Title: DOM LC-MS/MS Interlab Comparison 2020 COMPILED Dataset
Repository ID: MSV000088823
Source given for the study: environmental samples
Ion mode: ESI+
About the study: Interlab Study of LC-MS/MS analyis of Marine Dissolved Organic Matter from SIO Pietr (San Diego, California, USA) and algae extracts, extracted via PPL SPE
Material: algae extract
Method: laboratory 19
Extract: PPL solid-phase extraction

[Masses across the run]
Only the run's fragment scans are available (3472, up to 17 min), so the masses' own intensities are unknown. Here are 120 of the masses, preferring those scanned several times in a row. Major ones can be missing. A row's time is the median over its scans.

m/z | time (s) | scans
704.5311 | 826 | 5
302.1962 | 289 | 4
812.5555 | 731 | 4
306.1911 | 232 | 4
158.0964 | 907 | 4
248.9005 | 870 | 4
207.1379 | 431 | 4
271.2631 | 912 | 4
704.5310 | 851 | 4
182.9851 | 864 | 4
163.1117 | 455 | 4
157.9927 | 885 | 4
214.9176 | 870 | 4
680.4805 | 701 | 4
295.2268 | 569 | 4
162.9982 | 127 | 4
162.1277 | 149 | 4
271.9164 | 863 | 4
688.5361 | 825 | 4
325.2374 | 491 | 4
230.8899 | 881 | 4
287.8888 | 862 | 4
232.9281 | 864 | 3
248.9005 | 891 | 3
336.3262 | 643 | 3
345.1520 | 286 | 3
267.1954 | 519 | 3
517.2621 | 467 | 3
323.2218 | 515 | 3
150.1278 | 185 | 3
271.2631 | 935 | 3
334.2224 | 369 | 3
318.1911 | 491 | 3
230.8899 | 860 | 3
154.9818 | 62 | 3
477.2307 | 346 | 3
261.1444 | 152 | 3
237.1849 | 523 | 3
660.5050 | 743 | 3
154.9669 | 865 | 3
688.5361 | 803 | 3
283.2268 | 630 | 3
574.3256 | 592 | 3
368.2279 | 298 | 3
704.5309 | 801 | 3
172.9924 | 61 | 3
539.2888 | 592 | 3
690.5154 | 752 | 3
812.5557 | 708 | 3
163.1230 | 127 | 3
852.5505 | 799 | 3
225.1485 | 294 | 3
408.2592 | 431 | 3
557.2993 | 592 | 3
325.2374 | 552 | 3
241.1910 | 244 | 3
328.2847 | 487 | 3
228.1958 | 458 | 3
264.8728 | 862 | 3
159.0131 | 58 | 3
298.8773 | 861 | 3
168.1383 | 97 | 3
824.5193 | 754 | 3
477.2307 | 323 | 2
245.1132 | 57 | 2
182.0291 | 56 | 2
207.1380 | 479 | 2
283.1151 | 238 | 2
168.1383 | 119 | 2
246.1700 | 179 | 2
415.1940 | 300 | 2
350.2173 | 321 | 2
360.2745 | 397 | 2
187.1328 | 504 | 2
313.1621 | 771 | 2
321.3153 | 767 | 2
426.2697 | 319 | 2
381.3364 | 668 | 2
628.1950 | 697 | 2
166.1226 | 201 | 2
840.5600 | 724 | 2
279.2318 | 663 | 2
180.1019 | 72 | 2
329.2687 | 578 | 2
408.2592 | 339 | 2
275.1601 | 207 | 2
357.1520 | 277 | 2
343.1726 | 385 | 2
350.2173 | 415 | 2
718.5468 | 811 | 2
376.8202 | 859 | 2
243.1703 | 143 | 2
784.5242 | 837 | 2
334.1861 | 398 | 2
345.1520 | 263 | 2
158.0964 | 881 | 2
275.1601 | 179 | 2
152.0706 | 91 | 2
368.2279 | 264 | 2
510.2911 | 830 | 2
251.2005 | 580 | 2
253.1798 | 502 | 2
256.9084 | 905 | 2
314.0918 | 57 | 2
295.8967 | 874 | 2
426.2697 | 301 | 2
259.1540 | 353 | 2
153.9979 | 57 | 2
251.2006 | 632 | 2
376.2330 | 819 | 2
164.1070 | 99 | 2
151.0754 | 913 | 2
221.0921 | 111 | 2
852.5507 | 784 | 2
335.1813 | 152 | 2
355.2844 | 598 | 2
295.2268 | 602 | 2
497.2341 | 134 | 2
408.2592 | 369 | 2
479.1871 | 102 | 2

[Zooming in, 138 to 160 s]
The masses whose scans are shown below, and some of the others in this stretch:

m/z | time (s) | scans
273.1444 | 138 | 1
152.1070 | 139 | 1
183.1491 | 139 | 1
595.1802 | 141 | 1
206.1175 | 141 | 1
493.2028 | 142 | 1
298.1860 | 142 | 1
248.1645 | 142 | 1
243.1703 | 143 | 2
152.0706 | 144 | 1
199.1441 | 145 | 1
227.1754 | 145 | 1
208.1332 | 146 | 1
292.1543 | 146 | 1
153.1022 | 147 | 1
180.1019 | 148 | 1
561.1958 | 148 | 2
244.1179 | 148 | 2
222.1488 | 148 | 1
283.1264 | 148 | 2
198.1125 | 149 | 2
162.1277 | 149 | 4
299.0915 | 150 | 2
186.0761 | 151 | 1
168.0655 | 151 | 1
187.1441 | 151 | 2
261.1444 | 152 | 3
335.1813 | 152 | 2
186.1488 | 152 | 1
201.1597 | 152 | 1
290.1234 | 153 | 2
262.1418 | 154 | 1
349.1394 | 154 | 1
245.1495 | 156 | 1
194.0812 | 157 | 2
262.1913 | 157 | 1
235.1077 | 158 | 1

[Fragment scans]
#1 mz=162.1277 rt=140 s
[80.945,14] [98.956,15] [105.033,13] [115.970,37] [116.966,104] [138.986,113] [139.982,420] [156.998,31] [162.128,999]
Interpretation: Likely inorganic or metal-containing ion. (p = 0.80)

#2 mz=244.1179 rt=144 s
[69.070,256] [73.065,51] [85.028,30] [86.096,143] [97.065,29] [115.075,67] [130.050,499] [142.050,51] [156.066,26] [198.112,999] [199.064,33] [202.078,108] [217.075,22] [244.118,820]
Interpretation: Composition C11H18NO5+; not identified further. (p = 1.00). Likely class: Carboxylic acids and derivatives.
Peak formulas, by exact mass:
244.118 = C11H18NO5+ precursor
198.112 = C10H16NO3+ (loss of CH2O2)
142.050 = C6H8NO3+ (loss of C5H10O2)
130.050 = C5H8NO3+ (loss of C6H10O2)
115.075 = C6H11O2+ (loss of C5H7NO3)
86.096 = C5H12N+ (loss of C6H6O5)
73.065 = C4H9O+ (loss of C7H9NO4)
69.070 = C5H9+ (loss of C6H9NO5)

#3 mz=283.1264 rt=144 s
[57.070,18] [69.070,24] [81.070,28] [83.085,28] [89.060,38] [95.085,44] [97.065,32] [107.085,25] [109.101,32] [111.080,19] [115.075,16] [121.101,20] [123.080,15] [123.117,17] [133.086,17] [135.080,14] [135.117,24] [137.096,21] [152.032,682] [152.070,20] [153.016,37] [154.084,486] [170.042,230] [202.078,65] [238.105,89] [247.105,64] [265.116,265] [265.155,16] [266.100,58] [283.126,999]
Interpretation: Tentatively gamma-Glutamylleucine, CC(C)CC(NC(=O)CCC(N)C(=O)O)C(=O)O or a related isomer (C11H20N2O5, [M+Na]+). (p = 0.52). Likely class: Carboxylic acids and derivatives.
Ranked candidates for C11H20N2O5 [M+Na]+:
14% gamma-Glutamylleucine, CC(C)CC(NC(=O)CCC(N)C(=O)O)C(=O)O
5% gamma-Glu-Ile, CCC(C)C(NC(=O)CCC(N)C(=O)O)C(=O)O
81% not listed
Peak formulas, by exact mass:
283.126 = C11H20N2NaO5+ precursor
266.100 = C11H17NNaO5+ (loss of NH3)
265.116 = C11H18N2NaO4+ (loss of H2O)
238.105 = C10H17NNaO4+ (loss of CH3NO)
170.042 = C5H9NNaO4+ (loss of C6H11NO)
154.084 = C6H13NNaO2+ (loss of C5H7NO3)
153.016 = C5H6NaO4+ (loss of C6H14N2O)
152.032 = C5H7NNaO3+ (loss of C6H13NO2)
109.101 = C8H13+ (loss of C3H7N2NaO5)
97.065 = C6H9O+ (loss of C5H11N2NaO4)
95.085 = C7H11+ (loss of C4H9N2NaO5)
89.060 = C4H9O2+ (loss of C7H11N2NaO3)
83.085 = C6H11+
81.070 = C6H9+

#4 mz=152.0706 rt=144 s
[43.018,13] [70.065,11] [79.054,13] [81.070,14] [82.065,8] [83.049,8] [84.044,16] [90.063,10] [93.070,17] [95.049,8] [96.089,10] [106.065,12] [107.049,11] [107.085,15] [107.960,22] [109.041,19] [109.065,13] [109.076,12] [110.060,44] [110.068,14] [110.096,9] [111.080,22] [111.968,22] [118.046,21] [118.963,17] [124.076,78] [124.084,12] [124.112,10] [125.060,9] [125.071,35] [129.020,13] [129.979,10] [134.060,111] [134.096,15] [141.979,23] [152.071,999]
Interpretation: Ion C8H10NO2+, likely [M+H]+ of C8H9NO2; structure open. (p = 0.81).
Peak formulas, by exact mass:
152.071 = C8H10NO2+ precursor
134.060 = C8H8NO+ (loss of H2O)
125.060 = C7H9O2+ (loss of HCN)
124.076 = C7H10NO+ (loss of CO)
110.060 = C6H8NO+ (loss of C2H2O)
109.065 = C7H9O+ (loss of HNCO)
107.049 = C7H7O+ (loss of CH3NO)
106.065 = C7H8N+ (loss of CH2O2)
95.049 = C6H7O+ (loss of C2H3NO)
93.070 = C7H9+ (loss of CHNO2)
84.044 = C4H6NO+ (loss of C4H4O)
83.049 = C5H7O+ (loss of C3H3NO)
82.065 = C5H8N+ (loss of C3H2O2)
81.070 = C6H9+ (loss of C2HNO2)
79.054 = C6H7+ (loss of C2H3NO2)
70.065 = C4H8N+ (loss of C4H2O2)
43.018 = C2H3O+ (loss of C6H7NO)

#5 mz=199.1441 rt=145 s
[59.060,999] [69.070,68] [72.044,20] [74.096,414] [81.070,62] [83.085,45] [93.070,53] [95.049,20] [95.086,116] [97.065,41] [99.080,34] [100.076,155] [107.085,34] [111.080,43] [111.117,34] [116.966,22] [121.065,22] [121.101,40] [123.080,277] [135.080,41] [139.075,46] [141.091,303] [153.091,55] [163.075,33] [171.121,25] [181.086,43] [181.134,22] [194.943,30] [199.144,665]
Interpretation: Composition C10H19N2O2+; not identified further. (p = 0.99).
Peak formulas, by exact mass:
199.144 = C10H19N2O2+ precursor
153.091 = C9H13O2+ (loss of CH6N2)
141.091 = C8H13O2+ (loss of C2H6N2)
139.075 = C8H11O2+ (loss of C2H8N2)
135.080 = C9H11O+
111.080 = C7H11O+ (loss of C3H8N2O)
100.076 = C5H10NO+ (loss of C5H9NO)
97.065 = C6H9O+ (loss of C4H10N2O)
95.086 = C7H11+ (loss of C3H8N2O2)
93.070 = C7H9+ (loss of C3H10N2O2)
83.085 = C6H11+ (loss of C4H8N2O2)
81.070 = C6H9+ (loss of C4H10N2O2)
74.096 = C4H12N+ (loss of C6H7NO2)
69.070 = C5H9+ (loss of C5H10N2O2)
59.060 = C2H7N2+ (loss of C8H12O2)

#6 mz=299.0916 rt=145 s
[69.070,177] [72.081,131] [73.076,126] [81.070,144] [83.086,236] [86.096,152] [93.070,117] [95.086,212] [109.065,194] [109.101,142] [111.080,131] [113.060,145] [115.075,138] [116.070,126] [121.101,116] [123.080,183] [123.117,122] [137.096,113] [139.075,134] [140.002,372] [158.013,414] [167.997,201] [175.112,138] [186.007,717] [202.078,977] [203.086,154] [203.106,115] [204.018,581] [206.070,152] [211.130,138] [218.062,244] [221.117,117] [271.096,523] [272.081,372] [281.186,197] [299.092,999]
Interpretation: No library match. No formula scored well. Mass differences fit HCN to 272.081, CO to 271.096. Fragments with one fitting formula: 116.070 C5H10NO2+, 115.075 C6H11O2+, 113.060 C6H9O2+, 111.080 C7H11O+, 109.065 C7H9O+, 95.086 C7H11+, 93.070 C7H9+, 86.096 C5H12N+, 83.086 C6H11+, 81.070 C6H9+, 73.076 C3H9N2+, 72.081 C4H10N+, 69.070 C5H9+. Possible markers: 86.096 (leucine or isoleucine immonium).

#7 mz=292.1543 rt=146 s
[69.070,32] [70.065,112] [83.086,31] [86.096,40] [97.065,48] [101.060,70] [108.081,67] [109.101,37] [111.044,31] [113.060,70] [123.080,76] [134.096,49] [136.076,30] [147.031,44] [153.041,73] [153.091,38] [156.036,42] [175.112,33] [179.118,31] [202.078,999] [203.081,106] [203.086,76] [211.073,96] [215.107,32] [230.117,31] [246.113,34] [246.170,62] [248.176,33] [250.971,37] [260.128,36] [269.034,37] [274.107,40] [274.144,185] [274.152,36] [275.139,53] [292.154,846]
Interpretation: Composition C16H22NO4+; not identified further. (p = 0.91).
Peak formulas, by exact mass:
292.154 = C16H22NO4+ precursor
274.144 = C16H20NO3+ (loss of H2O)
203.086 = C16H11+
134.096 = C9H12N+ (loss of C7H10O4)
113.060 = C6H9O2+ (loss of C10H13NO2)
108.081 = C7H10N+ (loss of C9H12O4)
101.060 = C5H9O2+ (loss of C11H13NO2)
97.065 = C6H9O+ (loss of C10H13NO3)
86.096 = C5H12N+
70.065 = C4H8N+

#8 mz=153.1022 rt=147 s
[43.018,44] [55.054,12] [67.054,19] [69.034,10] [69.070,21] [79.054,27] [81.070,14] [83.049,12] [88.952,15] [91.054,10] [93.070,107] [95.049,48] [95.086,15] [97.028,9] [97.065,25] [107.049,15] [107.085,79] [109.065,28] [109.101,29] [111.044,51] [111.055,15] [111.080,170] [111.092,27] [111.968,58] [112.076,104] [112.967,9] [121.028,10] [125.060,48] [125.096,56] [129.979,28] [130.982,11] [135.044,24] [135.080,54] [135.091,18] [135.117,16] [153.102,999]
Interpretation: Composition C8H13N2O+; not identified further. (p = 0.99).
Peak formulas, by exact mass:
153.102 = C8H13N2O+ precursor
135.091 = C8H11N2+ (loss of H2O)
112.076 = C6H10NO+ (loss of C2H3N)
111.092 = C6H11N2+ (loss of C2H2O)
111.080 = C7H11O+ (loss of CH2N2)
111.055 = C5H7N2O+ (loss of C3H6)
109.065 = C7H9O+ (loss of CH4N2)
107.049 = C7H7O+ (loss of CH6N2)
97.065 = C6H9O+ (loss of C2H4N2)
95.086 = C7H11+ (loss of CH2N2O)
95.049 = C6H7O+ (loss of C2H6N2)
93.070 = C7H9+ (loss of CH4N2O)
91.054 = C7H7+ (loss of CH6N2O)
83.049 = C5H7O+ (loss of C3H6N2)
81.070 = C6H9+ (loss of C2H4N2O)
79.054 = C6H7+ (loss of C2H6N2O)
69.070 = C5H9+ (loss of C3H4N2O)
69.034 = C4H5O+ (loss of C4H8N2)
67.054 = C5H7+ (loss of C3H6N2O)
55.054 = C4H7+ (loss of C4H6N2O)
43.018 = C2H3O+ (loss of C6H10N2)

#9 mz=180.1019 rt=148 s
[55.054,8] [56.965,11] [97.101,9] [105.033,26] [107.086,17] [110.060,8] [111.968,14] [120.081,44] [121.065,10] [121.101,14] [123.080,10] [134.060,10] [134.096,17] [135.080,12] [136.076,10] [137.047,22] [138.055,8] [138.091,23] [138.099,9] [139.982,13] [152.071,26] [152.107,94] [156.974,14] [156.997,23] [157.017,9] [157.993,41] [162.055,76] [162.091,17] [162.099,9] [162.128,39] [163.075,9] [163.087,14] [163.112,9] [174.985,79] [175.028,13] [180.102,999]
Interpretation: Ion C10H14NO2+, likely [M+H]+ of C10H13NO2; structure open. (p = 0.88).
Peak formulas, by exact mass:
180.102 = C10H14NO2+ precursor
163.075 = C10H11O2+ (loss of NH3)
162.091 = C10H12NO+ (loss of H2O)
152.107 = C9H14NO+ (loss of CO)
152.071 = C8H10NO2+ (loss of C2H4)
138.091 = C8H12NO+ (loss of C2H2O)
138.055 = C7H8NO2+ (loss of C3H6)
137.047 = C7H7NO2+•
136.076 = C8H10NO+ (loss of C2H4O)
135.080 = C9H11O+ (loss of CH3NO)
134.096 = C9H12N+ (loss of CH2O2)
134.060 = C8H8NO+ (loss of C2H6O)
121.065 = C8H9O+ (loss of C2H5NO)
120.081 = C8H10N+ (loss of C2H4O2)
110.060 = C6H8NO+ (loss of C4H6O)
107.086 = C8H11+ (loss of C2H3NO2)
105.033 = C7H5O+ (loss of C3H9NO)
97.101 = C7H13+ (loss of C3HNO2)
55.054 = C4H7+ (loss of C6H7NO2)

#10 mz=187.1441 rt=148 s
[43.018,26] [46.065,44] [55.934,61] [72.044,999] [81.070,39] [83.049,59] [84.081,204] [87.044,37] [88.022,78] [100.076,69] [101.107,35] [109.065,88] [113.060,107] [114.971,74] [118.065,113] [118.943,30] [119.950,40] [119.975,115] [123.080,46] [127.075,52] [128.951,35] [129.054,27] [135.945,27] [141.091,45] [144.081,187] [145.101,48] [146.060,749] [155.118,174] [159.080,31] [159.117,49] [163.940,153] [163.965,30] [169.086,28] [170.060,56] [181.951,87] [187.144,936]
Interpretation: Ion C9H19N2O2+, likely [M+H]+ of C9H18N2O2; structure open. A better scan would help confirm this. (p = 0.77).
Peak formulas, by exact mass:
187.144 = C9H19N2O2+ precursor
155.118 = C8H15N2O+ (loss of CH4O)
141.091 = C8H13O2+ (loss of CH6N2)
127.075 = C7H11O2+ (loss of C2H8N2)
113.060 = C6H9O2+ (loss of C3H10N2)
109.065 = C7H9O+
100.076 = C5H10NO+ (loss of C4H9NO)
84.081 = C5H10N+ (loss of C4H9NO2)
83.049 = C5H7O+ (loss of C4H12N2O)
72.044 = C3H6NO+ (loss of C6H13NO)
46.065 = C2H8N+ (loss of C7H11NO2)

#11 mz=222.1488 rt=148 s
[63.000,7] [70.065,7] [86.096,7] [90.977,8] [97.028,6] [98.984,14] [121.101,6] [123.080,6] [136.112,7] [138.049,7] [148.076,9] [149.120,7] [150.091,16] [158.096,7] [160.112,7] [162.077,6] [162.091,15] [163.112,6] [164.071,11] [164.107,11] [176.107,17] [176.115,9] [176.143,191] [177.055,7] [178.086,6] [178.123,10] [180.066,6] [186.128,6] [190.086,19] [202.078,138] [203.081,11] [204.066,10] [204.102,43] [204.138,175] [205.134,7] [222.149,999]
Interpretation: Composition C13H20NO2+; not identified further. (p = 0.98).
Peak formulas, by exact mass:
222.149 = C13H20NO2+ precursor
204.138 = C13H18NO+ (loss of H2O)
178.123 = C11H16NO+ (loss of C2H4O)
176.143 = C12H18N+ (loss of CH2O2)
176.107 = C11H14NO+ (loss of C2H6O)
164.107 = C10H14NO+ (loss of C3H6O)
164.071 = C9H10NO2+ (loss of C4H10)
162.091 = C10H12NO+ (loss of C3H8O)
150.091 = C9H12NO+ (loss of C4H8O)
148.076 = C9H10NO+ (loss of C4H10O)

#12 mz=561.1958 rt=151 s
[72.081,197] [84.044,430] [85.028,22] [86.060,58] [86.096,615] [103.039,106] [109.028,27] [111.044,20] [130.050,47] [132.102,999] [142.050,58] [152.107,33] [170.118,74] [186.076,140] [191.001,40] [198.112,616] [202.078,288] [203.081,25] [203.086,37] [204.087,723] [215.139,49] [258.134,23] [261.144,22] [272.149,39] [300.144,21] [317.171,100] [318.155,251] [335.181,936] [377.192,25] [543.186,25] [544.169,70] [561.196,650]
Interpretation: Best ion formula, uncertain: C20H37N2O14S+. (p = 0.53).
Peak formulas, by exact mass:
561.196 = C20H37N2O14S+ precursor
544.169 = C20H34NO14S+ (loss of NH3)
335.181 = C14H27N2O7+
318.155 = C14H24NO7+
317.171 = C14H25N2O6+
215.139 = C10H19N2O3+
204.087 = C8H14NO5+
198.112 = C10H16NO3+
186.076 = C8H12NO4+
170.118 = C9H16NO2+
142.050 = C6H8NO3+
132.102 = C6H14NO2+
130.050 = C5H8NO3+
103.039 = C4H7O3+
86.096 = C5H12N+
86.060 = C4H8NO+
84.044 = C4H6NO+
72.081 = C4H10N+

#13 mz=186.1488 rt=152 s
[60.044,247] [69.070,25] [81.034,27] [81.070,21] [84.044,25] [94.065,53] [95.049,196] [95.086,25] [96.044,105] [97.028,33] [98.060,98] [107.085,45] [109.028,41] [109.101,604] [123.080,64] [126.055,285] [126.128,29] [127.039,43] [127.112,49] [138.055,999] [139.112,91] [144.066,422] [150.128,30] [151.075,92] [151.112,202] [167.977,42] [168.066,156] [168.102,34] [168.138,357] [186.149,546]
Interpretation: Ion C10H20NO2+, likely [M+H]+ of C10H19NO2; structure open.

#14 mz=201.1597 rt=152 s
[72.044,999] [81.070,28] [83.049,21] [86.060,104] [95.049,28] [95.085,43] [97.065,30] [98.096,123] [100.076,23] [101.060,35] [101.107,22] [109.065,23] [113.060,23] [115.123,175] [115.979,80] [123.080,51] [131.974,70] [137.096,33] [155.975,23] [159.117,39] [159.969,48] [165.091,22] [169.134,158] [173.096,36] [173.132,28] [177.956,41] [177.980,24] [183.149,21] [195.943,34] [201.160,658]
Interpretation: Composition C10H21N2O2+; not identified further. (p = 0.99).
Peak formulas, by exact mass:
201.160 = C10H21N2O2+ precursor
169.134 = C9H17N2O+ (loss of CH4O)
115.123 = C6H15N2+ (loss of C4H6O2)
98.096 = C6H12N+ (loss of C4H9NO2)
95.085 = C7H11+ (loss of C3H10N2O2)
86.060 = C4H8NO+ (loss of C6H13NO)
72.044 = C3H6NO+ (loss of C7H15NO)

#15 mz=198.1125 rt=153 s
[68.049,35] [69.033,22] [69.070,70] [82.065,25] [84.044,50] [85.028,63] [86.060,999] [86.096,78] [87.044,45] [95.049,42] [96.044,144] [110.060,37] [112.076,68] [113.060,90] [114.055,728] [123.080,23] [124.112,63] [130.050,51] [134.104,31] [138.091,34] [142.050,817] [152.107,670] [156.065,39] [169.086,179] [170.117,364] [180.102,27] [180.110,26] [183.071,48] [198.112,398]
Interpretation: Composition C10H16NO3+; not identified further. (p = 0.99).
Peak formulas, by exact mass:
198.112 = C10H16NO3+ precursor
170.117 = C9H16NO2+ (loss of CO)
169.086 = C9H13O3+ (loss of CH3N)
152.107 = C9H14NO+ (loss of CH2O2)
142.050 = C6H8NO3+ (loss of C4H8)
130.050 = C5H8NO3+ (loss of C5H8)
124.112 = C8H14N+ (loss of C2H2O3)
114.055 = C5H8NO2+ (loss of C5H8O)
113.060 = C6H9O2+ (loss of C4H7NO)
112.076 = C6H10NO+ (loss of C4H6O2)
96.044 = C5H6NO+ (loss of C5H10O2)
95.049 = C6H7O+ (loss of C4H9NO2)
87.044 = C4H7O2+ (loss of C6H9NO)
86.096 = C5H12N+ (loss of C5H4O3)
86.060 = C4H8NO+ (loss of C6H8O2)
85.028 = C4H5O2+ (loss of C6H11NO)
84.044 = C4H6NO+ (loss of C6H10O2)
69.070 = C5H9+ (loss of C5H7NO3)

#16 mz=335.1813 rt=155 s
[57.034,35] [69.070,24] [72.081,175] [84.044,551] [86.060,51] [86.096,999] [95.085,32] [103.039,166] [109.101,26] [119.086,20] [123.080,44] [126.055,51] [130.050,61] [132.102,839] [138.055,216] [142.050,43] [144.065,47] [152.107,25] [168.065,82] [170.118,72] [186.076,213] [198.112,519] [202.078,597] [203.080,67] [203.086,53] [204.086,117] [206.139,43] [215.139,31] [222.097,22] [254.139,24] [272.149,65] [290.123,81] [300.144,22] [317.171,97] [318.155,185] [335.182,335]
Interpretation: Ion C14H27N2O7+, likely [M+H]+ of C14H26N2O7; structure open. (p = 0.97). Likely class: Carboxylic acids and derivatives.
Ranked candidates for C14H26N2O7 [M+H]+:
7% CCC(C)C(NC(=O)CCC(N)C(=O)OCC(O)CO)C(=O)O (in silico)
5% CC(C)CC(NC(=O)CCC(N)C(=O)OCC(O)CO)C(=O)O (in silico)
88% not listed
Peak formulas, by exact mass:
335.182 = C14H27N2O7+ precursor
318.155 = C14H24NO7+ (loss of NH3)
317.171 = C14H25N2O6+ (loss of H2O)
290.123 = C12H20NO7+ (loss of C2H7N)
272.149 = C13H22NO5+ (loss of CH5NO2)
206.139 = C9H20NO4+ (loss of C5H7NO3)
204.086 = C8H14NO5+ (loss of C6H13NO2)
198.112 = C10H16NO3+ (loss of C4H11NO4)
186.076 = C8H12NO4+ (loss of C6H15NO3)
170.118 = C9H16NO2+ (loss of C5H11NO5)
168.065 = C8H10NO3+
144.065 = C6H10NO3+ (loss of C8H17NO4)
142.050 = C6H8NO3+ (loss of C8H19NO4)
138.055 = C7H8NO2+
132.102 = C6H14NO2+
130.050 = C5H8NO3+
126.055 = C6H8NO2+
103.039 = C4H7O3+
86.096 = C5H12N+
86.060 = C4H8NO+
84.044 = C4H6NO+
72.081 = C4H10N+

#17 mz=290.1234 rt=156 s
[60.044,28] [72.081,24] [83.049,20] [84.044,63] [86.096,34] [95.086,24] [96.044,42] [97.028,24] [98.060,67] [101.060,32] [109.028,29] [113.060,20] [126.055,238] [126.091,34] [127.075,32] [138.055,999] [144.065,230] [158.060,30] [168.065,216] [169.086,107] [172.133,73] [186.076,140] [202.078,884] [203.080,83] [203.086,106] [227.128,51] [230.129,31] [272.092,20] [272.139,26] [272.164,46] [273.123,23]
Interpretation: Ion C12H20NO7+, likely [M+H]+ of C12H19NO7; structure open. (p = 0.74).
Ranked candidates for C12H19NO7 [M+H]+:
9% CC(=O)N(C(=O)C1CC1)C1C(O)OC(CO)C(O)C1O (in silico)
7% C=C(C)C(=O)OC1OC(CO)C(O)C(O)C1NC(C)=O
4% C=C(C)C(=O)OCC1OC(O)C(NC(C)=O)C(O)C1O
80% not listed
Peak formulas, by exact mass:
186.076 = C8H12NO4+ (loss of C4H8O3)
172.133 = C9H18NO2+ (loss of C3H2O5)
169.086 = C9H13O3+ (loss of C3H7NO4)
168.065 = C8H10NO3+ (loss of C4H10O4)
144.065 = C6H10NO3+ (loss of C6H10O4)
138.055 = C7H8NO2+ (loss of C5H12O5)
126.055 = C6H8NO2+ (loss of C6H12O5)
98.060 = C5H8NO+ (loss of C7H12O6)
96.044 = C5H6NO+ (loss of C7H14O6)
84.044 = C4H6NO+

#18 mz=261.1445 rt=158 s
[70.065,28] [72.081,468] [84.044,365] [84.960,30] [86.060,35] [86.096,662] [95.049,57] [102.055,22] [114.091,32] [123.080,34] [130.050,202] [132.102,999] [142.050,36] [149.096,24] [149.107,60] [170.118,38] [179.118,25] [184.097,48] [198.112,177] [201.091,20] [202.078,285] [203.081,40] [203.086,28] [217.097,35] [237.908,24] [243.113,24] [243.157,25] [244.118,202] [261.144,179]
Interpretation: This mass peaks at the same time as that of scan 3, and together they fit one molecule, C11H20N2O5, as [M+Na]+ there and [M+H]+ here. C11H20N2O5, [M+H]+: gamma-Glutamylleucine or an isomer (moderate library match). CC(C)CC(NC(=O)CCC(N)C(=O)O)C(=O)O. Belongs to Organic acids and derivatives / Carboxylic acids and derivatives.
Peak formulas, by exact mass:
261.144 = C11H21N2O5+ precursor
244.118 = C11H18NO5+ (loss of NH3)
198.112 = C10H16NO3+ (loss of CH5NO2)
170.118 = C9H16NO2+ (loss of C2H5NO3)
142.050 = C6H8NO3+ (loss of C5H13NO2)
132.102 = C6H14NO2+ (loss of C5H7NO3)
130.050 = C5H8NO3+ (loss of C6H13NO2)
102.055 = C4H8NO2+ (loss of C7H13NO3)
86.096 = C5H12N+ (loss of C6H9NO5)
86.060 = C4H8NO+ (loss of C7H13NO4)
84.044 = C4H6NO+ (loss of C7H15NO4)

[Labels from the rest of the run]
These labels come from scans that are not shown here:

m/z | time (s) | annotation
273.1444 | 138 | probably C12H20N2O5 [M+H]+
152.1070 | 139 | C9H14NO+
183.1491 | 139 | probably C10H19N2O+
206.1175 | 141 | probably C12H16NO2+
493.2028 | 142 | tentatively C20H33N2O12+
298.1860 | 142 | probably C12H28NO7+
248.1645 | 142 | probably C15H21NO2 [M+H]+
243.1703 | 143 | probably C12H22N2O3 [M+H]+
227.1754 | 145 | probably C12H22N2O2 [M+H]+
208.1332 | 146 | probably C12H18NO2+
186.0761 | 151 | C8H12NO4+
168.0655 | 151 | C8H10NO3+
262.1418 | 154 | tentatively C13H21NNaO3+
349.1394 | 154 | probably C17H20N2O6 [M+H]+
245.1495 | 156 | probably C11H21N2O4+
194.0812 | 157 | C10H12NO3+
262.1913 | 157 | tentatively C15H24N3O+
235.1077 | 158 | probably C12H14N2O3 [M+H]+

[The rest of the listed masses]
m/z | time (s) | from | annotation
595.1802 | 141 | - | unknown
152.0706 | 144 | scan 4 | probably C8H9NO2 [M+H]+
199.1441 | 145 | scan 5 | C10H19N2O2+
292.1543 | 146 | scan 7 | C16H22NO4+
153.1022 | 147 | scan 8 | C8H13N2O+
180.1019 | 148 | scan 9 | probably C10H13NO2 [M+H]+
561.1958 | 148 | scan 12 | tentatively C20H37N2O14S+
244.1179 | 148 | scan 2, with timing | probably [M+H-NH3]+ of the molecule that gives 261.1444 (tentatively gamma-Glutamylleucine or an isomer)
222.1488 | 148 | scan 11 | C13H20NO2+
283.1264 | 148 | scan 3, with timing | probably [M+Na]+ of the molecule that gives 261.1444 (tentatively gamma-Glutamylleucine or an isomer)
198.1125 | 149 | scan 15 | C10H16NO3+
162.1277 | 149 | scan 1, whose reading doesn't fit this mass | unknown
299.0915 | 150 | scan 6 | unknown
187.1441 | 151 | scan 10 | probably C9H18N2O2 [M+H]+
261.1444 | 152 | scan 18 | tentatively gamma-Glutamylleucine or an isomer, C11H20N2O5 [M+H]+
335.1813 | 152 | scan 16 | probably C14H26N2O7 [M+H]+
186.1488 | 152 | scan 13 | probably C10H19NO2 [M+H]+
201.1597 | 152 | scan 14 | C10H21N2O2+
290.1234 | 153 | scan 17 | probably C12H19NO7 [M+H]+

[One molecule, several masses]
- At 152 s, 3 masses probably come from one molecule, tentatively gamma-Glutamylleucine or an isomer (C11H20N2O5): 261.1444 [M+H]+, 283.1264 [M+Na]+ and 244.1179 [M+H-NH3]+.